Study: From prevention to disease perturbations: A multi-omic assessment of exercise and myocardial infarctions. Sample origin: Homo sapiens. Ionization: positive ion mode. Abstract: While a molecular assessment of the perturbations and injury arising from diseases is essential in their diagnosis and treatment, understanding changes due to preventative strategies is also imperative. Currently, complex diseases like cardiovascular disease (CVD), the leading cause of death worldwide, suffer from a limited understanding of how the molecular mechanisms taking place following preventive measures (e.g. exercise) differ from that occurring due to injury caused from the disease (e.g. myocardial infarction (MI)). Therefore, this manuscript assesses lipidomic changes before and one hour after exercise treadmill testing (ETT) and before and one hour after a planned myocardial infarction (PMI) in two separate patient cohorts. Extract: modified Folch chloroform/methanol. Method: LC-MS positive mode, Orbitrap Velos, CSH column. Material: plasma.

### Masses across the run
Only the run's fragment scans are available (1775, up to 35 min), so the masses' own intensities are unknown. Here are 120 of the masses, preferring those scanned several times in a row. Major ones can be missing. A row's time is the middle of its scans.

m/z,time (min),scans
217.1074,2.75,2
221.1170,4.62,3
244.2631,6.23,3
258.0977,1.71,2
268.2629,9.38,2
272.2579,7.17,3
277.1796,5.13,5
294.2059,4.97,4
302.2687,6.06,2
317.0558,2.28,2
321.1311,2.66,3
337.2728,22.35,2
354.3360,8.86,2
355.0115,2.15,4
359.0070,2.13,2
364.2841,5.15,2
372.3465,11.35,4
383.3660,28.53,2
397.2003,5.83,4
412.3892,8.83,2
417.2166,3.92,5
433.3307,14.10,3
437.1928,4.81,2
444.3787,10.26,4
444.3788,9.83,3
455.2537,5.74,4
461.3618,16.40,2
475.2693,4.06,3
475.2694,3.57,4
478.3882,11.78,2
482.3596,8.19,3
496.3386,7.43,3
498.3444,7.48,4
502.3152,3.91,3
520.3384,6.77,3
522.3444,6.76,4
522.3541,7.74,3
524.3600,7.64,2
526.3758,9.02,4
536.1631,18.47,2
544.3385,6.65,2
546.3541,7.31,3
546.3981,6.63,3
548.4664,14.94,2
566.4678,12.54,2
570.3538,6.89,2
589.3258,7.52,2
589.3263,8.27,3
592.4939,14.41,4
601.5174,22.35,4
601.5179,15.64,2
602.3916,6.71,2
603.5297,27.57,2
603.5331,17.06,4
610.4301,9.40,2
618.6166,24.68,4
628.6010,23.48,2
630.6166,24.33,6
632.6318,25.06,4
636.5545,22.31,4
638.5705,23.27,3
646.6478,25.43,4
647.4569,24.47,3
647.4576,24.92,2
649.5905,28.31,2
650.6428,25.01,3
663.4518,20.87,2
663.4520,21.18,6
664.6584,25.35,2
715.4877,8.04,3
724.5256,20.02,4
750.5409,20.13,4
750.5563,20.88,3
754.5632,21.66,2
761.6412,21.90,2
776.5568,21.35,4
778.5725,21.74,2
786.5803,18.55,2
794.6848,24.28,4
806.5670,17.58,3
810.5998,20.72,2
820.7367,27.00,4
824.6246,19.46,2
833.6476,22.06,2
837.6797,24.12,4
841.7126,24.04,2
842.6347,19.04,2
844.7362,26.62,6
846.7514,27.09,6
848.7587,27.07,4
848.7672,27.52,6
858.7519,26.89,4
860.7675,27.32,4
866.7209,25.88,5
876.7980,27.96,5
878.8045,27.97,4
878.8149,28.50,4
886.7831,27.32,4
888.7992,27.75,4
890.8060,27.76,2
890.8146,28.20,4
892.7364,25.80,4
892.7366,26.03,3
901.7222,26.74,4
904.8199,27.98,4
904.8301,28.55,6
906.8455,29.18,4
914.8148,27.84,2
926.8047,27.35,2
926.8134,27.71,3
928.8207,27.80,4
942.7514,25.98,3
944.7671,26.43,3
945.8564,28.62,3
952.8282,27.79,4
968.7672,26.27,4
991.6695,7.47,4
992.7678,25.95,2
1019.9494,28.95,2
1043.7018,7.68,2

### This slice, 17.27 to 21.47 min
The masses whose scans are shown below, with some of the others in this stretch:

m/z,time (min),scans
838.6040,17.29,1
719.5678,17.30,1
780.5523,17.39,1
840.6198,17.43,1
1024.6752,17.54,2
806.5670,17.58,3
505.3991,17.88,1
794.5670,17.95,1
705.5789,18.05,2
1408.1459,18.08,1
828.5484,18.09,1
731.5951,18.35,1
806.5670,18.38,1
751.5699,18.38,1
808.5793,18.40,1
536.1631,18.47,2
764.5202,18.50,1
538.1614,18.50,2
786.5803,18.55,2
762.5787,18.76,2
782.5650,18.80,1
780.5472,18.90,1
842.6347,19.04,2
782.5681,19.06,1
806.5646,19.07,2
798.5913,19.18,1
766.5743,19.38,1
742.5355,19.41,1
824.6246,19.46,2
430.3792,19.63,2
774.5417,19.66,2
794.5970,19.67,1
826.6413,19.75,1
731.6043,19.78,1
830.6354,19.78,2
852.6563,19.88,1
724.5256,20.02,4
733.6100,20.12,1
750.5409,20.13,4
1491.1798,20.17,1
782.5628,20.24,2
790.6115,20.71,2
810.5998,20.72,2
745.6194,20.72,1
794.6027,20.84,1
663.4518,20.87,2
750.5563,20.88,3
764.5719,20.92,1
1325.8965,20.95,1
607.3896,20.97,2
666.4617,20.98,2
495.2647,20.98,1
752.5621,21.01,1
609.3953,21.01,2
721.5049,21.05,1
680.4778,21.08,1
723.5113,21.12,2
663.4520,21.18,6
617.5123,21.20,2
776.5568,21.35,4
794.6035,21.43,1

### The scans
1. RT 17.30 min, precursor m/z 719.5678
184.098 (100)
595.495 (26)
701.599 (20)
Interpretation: Tentatively the lipid PE O-34:2 (C39H76NO7P, [M+NH4]+). (p = 0.53).
Peak assignments:
  184.098 C9H14NO3+

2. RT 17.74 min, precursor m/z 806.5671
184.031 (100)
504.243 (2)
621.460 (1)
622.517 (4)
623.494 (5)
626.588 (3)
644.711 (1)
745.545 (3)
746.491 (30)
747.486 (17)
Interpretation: Likely formula C46H80NO8P ([M+H]+, ion C46H81NO8P+). (p = 0.81)

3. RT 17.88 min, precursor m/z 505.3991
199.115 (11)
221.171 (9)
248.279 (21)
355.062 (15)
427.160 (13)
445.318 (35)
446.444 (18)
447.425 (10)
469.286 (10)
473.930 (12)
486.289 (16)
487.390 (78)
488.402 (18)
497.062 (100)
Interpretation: Tentative composition C30H53N2O4+.

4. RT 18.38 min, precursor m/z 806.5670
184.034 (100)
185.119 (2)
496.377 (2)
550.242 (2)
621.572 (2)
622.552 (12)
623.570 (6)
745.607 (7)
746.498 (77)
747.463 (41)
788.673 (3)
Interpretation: Tentative composition C46H81NO8P+. A better scan would help confirm this. Much of the strong signal is not assigned to this ion.

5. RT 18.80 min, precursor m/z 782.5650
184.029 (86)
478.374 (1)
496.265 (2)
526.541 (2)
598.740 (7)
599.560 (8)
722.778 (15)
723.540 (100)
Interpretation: Tentative composition C42H82NNaO8P+. Much of the strong signal is not assigned to this ion.

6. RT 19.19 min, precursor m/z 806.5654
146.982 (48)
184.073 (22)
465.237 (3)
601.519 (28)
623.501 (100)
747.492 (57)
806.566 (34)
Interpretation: Likely the lipid PC 36:3 (C44H82NO8P, [M+Na]+). (p = 0.84).
Peak assignments:
  146.982 C2H5NaO4P+
  601.519 C39H69O4+
  747.492 C41H73NaO8P+ (C3H9N lost)
  806.566 C44H82NNaO8P+ (precursor)

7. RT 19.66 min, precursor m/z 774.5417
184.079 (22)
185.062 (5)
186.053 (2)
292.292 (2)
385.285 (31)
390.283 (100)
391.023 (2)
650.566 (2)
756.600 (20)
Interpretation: Composition C45H77NO7P+; not identified further. A better scan would help confirm this.

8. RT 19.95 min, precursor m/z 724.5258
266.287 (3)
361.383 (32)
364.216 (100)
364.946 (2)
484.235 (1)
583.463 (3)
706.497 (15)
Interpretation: Composition C41H75NO7P+; not identified further. A better scan would help confirm this. (p = 0.91).
Peak assignments:
  361.383 C26H49+
  364.216 C21H33O3P+•

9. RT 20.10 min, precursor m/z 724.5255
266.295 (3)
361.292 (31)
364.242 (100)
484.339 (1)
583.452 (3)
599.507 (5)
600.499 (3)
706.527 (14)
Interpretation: Tentative composition C41H75NO7P+. A better scan would help confirm this.

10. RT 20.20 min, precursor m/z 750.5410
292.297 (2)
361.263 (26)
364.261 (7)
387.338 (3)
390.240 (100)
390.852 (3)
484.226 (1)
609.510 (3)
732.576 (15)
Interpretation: Composition C43H77NO7P+; not identified further. (p = 0.96). Likely class: Glycerophospholipids. A better scan would help confirm this.
Peak assignments:
  364.261 C18H39NO4P+
  390.240 C19H37NO5P+

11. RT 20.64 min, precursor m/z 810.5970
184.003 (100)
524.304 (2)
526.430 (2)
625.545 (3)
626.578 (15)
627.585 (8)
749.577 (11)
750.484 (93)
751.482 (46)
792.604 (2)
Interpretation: Tentative composition C46H85NO8P+. A better scan would help confirm this. Much of the strong signal is not assigned to this ion.

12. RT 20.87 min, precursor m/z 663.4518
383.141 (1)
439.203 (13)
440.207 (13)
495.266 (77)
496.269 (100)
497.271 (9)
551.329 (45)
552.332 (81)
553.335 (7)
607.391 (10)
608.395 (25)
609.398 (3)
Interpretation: Composition C42H64O4P+; not identified further.

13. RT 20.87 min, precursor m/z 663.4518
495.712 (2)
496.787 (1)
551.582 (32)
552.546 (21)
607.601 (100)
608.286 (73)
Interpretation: Composition C42H64O4P+; not identified further. A better scan would help confirm this. Much of the strong signal is not assigned to this ion.

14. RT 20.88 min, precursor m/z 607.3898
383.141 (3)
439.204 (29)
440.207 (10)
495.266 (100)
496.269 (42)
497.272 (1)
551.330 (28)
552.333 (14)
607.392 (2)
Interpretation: Likely formula C38H55O4P ([M+H]+, ion C38H56O4P+). (p = 0.85). Likely class: Organic phosphoric acids and derivatives.
Peak assignments:
  439.204 C26H32O4P+
  495.266 C30H40O4P+
  551.330 C34H48O4P+ (C4H8 lost)
  607.392 C38H56O4P+ (precursor)
Possible structures for C38H55O4P [M+H]+ (probability):
  CC(C)(C)c1ccc(OP(=O)(Oc2ccc(C(C)(C)C)cc2C(C)(C)C)Oc2ccc(C(C)(C)C)cc2C(C)(C)C)cc1 (in silico) (20%)
  something else (80%)

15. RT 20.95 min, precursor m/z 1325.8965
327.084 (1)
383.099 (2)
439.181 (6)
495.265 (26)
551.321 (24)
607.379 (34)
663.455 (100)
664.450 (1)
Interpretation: Tentative composition C84H127O8P2+. Another ion of the same compound would help confirm this. Much of the strong signal is not assigned to this ion.

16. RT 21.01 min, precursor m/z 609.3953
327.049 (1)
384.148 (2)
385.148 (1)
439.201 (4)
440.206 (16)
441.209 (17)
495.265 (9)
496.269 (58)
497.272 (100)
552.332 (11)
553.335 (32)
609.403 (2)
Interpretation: Tentative composition C38H56O4P+. The selected precursor is its M+2 isotope peak.

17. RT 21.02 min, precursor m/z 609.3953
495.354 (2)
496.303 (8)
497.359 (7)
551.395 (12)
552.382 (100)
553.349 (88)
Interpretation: Tentative composition C38H56O4P+. The selected precursor is its M+2 isotope peak.

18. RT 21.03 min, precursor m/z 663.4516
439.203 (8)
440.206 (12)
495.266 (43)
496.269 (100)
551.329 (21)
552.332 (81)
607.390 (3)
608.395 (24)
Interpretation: Likely Tris(2,4-di-tert-butylphenyl)phosphate, CC(C)(C)c1ccc(OP(=O)(Oc2ccc(C(C)(C)C)cc2C(C)(C)C)Oc2ccc(C(C)(C)C)cc2C(C)(C)C)c(C(C)(C)C)c1 (C42H63O4P, [M+H]+).

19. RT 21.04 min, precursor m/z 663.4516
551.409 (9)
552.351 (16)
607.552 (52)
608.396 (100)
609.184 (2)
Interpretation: Likely Tris(2,4-di-tert-butylphenyl)phosphate, CC(C)(C)c1ccc(OP(=O)(Oc2ccc(C(C)(C)C)cc2C(C)(C)C)Oc2ccc(C(C)(C)C)cc2C(C)(C)C)c(C(C)(C)C)c1 (C42H63O4P, [M+H]+). (p = 0.77). Likely class: Organic phosphoric acids and derivatives. A better scan would help confirm this.
Peak assignments:
  608.396 C38H57O4P+•
Possible structures for C42H63O4P [M+H]+ (probability):
  Tris(2,4-di-tert-butylphenyl)phosphate, CC(C)(C)c1ccc(OP(=O)(Oc2ccc(C(C)(C)C)cc2C(C)(C)C)Oc2ccc(C(C)(C)C)cc2C(C)(C)C)c(C(C)(C)C)c1 (77%)
  something else (23%)

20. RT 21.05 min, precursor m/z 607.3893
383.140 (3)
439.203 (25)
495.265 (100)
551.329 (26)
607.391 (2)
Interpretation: Likely formula C38H55O4P ([M+H]+, ion C38H56O4P+). (p = 0.88). Likely class: Organic phosphoric acids and derivatives.
Peak assignments:
  439.203 C26H32O4P+
  495.265 C30H40O4P+
  551.329 C34H48O4P+ (C4H8 lost)
  607.391 C38H56O4P+ (precursor)
Possible structures for C38H55O4P [M+H]+ (probability):
  CC(C)(C)c1ccc(OP(=O)(Oc2ccc(C(C)(C)C)cc2C(C)(C)C)Oc2ccc(C(C)(C)C)cc2C(C)(C)C)cc1 (in silico) (16%)
  (2-tert-butylphenyl) bis(2,4-ditert-butylphenyl) phosphate, CC(C)(C)c1ccc(OP(=O)(Oc2ccccc2C(C)(C)C)Oc2ccc(C(C)(C)C)cc2C(C)(C)C)c(C(C)(C)C)c1 (4%)
  something else (80%)

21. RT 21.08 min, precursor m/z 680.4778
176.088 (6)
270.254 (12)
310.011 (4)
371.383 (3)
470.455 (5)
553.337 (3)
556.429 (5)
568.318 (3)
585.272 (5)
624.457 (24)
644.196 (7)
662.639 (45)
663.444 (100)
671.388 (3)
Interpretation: Tentative composition C42H67NO4P+. Another ion of the same compound would help confirm this.

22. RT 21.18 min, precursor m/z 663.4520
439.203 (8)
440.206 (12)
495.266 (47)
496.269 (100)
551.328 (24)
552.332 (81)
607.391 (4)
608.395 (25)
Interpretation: Likely Tris(2,4-di-tert-butylphenyl)phosphate, CC(C)(C)c1ccc(OP(=O)(Oc2ccc(C(C)(C)C)cc2C(C)(C)C)Oc2ccc(C(C)(C)C)cc2C(C)(C)C)c(C(C)(C)C)c1 (C42H63O4P, [M+H]+).

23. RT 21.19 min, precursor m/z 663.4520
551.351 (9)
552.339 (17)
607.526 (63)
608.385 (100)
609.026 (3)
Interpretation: Composition C42H64O4P+; not identified further. A better scan would help confirm this. Much of the strong signal is not assigned to this ion.

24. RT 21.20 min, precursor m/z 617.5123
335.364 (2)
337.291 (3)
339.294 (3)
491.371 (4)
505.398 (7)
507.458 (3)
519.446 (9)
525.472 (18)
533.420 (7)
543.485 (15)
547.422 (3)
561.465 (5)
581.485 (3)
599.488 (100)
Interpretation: Tentative composition C39H69O5+. Much of the strong signal is not assigned to this ion.

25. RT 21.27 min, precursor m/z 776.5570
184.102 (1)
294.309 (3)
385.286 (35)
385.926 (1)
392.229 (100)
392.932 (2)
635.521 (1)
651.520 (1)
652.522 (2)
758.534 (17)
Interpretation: Tentative composition C45H79NO7P+.

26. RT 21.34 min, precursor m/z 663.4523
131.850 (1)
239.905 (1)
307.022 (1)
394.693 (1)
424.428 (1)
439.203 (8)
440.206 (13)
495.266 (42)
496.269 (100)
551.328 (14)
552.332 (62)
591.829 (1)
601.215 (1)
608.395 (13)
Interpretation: Likely Tris(2,4-di-tert-butylphenyl)phosphate, CC(C)(C)c1ccc(OP(=O)(Oc2ccc(C(C)(C)C)cc2C(C)(C)C)Oc2ccc(C(C)(C)C)cc2C(C)(C)C)c(C(C)(C)C)c1 (C42H63O4P, [M+H]+).

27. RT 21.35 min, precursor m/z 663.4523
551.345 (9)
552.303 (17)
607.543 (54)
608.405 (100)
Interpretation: Composition C42H64O4P+; not identified further. A better scan would help confirm this.

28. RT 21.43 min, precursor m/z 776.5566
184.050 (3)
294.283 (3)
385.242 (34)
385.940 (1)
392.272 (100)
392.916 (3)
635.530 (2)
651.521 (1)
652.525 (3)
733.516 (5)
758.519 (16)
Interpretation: Likely formula C45H78NO7P ([M+H]+, ion C45H79NO7P+). A better scan would help confirm this. (p = 0.73).
Peak assignments:
  733.516 C43H74O7P+ (C2H5N lost)

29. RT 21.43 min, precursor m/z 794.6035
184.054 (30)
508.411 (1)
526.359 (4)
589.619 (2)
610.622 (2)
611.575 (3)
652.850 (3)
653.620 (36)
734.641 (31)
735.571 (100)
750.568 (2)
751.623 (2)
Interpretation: Tentative composition C46H85NO7P+. A better scan would help confirm this.

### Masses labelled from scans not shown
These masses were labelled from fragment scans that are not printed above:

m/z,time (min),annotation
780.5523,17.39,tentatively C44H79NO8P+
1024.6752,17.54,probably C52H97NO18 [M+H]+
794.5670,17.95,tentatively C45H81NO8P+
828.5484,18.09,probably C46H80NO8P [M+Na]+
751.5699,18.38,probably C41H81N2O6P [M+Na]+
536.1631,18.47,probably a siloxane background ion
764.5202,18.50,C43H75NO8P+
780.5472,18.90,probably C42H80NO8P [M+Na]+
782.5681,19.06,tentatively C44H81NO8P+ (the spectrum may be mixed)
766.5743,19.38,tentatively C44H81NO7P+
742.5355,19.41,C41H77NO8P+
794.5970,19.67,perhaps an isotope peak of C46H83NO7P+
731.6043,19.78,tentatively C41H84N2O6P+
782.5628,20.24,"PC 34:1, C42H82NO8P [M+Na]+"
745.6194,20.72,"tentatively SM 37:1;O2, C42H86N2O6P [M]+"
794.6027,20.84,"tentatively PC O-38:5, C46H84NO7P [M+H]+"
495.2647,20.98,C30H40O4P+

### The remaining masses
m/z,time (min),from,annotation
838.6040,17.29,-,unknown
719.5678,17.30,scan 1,"tentatively PE O-34:2, C39H76NO7P [M+NH4]+"
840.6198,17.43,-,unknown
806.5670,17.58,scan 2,probably C46H80NO8P [M+H]+
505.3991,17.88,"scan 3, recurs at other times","tentatively C30H53N2O4+ (perhaps background, or a peak's tail)"
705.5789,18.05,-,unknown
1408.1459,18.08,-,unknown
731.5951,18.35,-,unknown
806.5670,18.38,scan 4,tentatively C46H81NO8P+ (the spectrum may be mixed)
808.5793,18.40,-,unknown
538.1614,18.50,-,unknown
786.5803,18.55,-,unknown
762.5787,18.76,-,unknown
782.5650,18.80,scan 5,tentatively C42H82NNaO8P+ (the spectrum may be mixed)
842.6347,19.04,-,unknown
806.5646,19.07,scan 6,"likely PC 36:3, C44H82NO8P [M+Na]+"
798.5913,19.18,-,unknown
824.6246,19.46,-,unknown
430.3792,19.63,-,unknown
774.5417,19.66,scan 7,probably C45H77NO7P+
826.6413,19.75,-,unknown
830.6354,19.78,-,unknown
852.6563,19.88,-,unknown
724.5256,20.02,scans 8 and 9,probably C41H75NO7P+
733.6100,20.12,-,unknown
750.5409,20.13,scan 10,probably C43H77NO7P+
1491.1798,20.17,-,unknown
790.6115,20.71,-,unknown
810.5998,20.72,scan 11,tentatively C46H85NO8P+ (the spectrum may be mixed)
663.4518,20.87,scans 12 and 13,probably C42H64O4P+
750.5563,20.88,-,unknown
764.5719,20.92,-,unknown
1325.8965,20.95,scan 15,tentatively C84H127O8P2+ (the spectrum may be mixed)
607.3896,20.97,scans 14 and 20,probably C38H55O4P [M+H]+
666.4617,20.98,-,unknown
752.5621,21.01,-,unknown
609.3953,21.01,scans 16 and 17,perhaps an isotope peak of C38H56O4P+
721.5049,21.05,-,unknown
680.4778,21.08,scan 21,tentatively C42H67NO4P+
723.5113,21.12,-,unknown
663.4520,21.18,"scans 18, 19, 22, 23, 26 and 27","likely Tris(2,4-di-tert-butylphenyl)phosphate, C42H63O4P [M+H]+, usually a lab contaminant"
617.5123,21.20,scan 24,tentatively C39H69O5+ (the spectrum may be mixed)
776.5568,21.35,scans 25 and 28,probably C45H78NO7P [M+H]+
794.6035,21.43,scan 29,tentatively C46H85NO7P+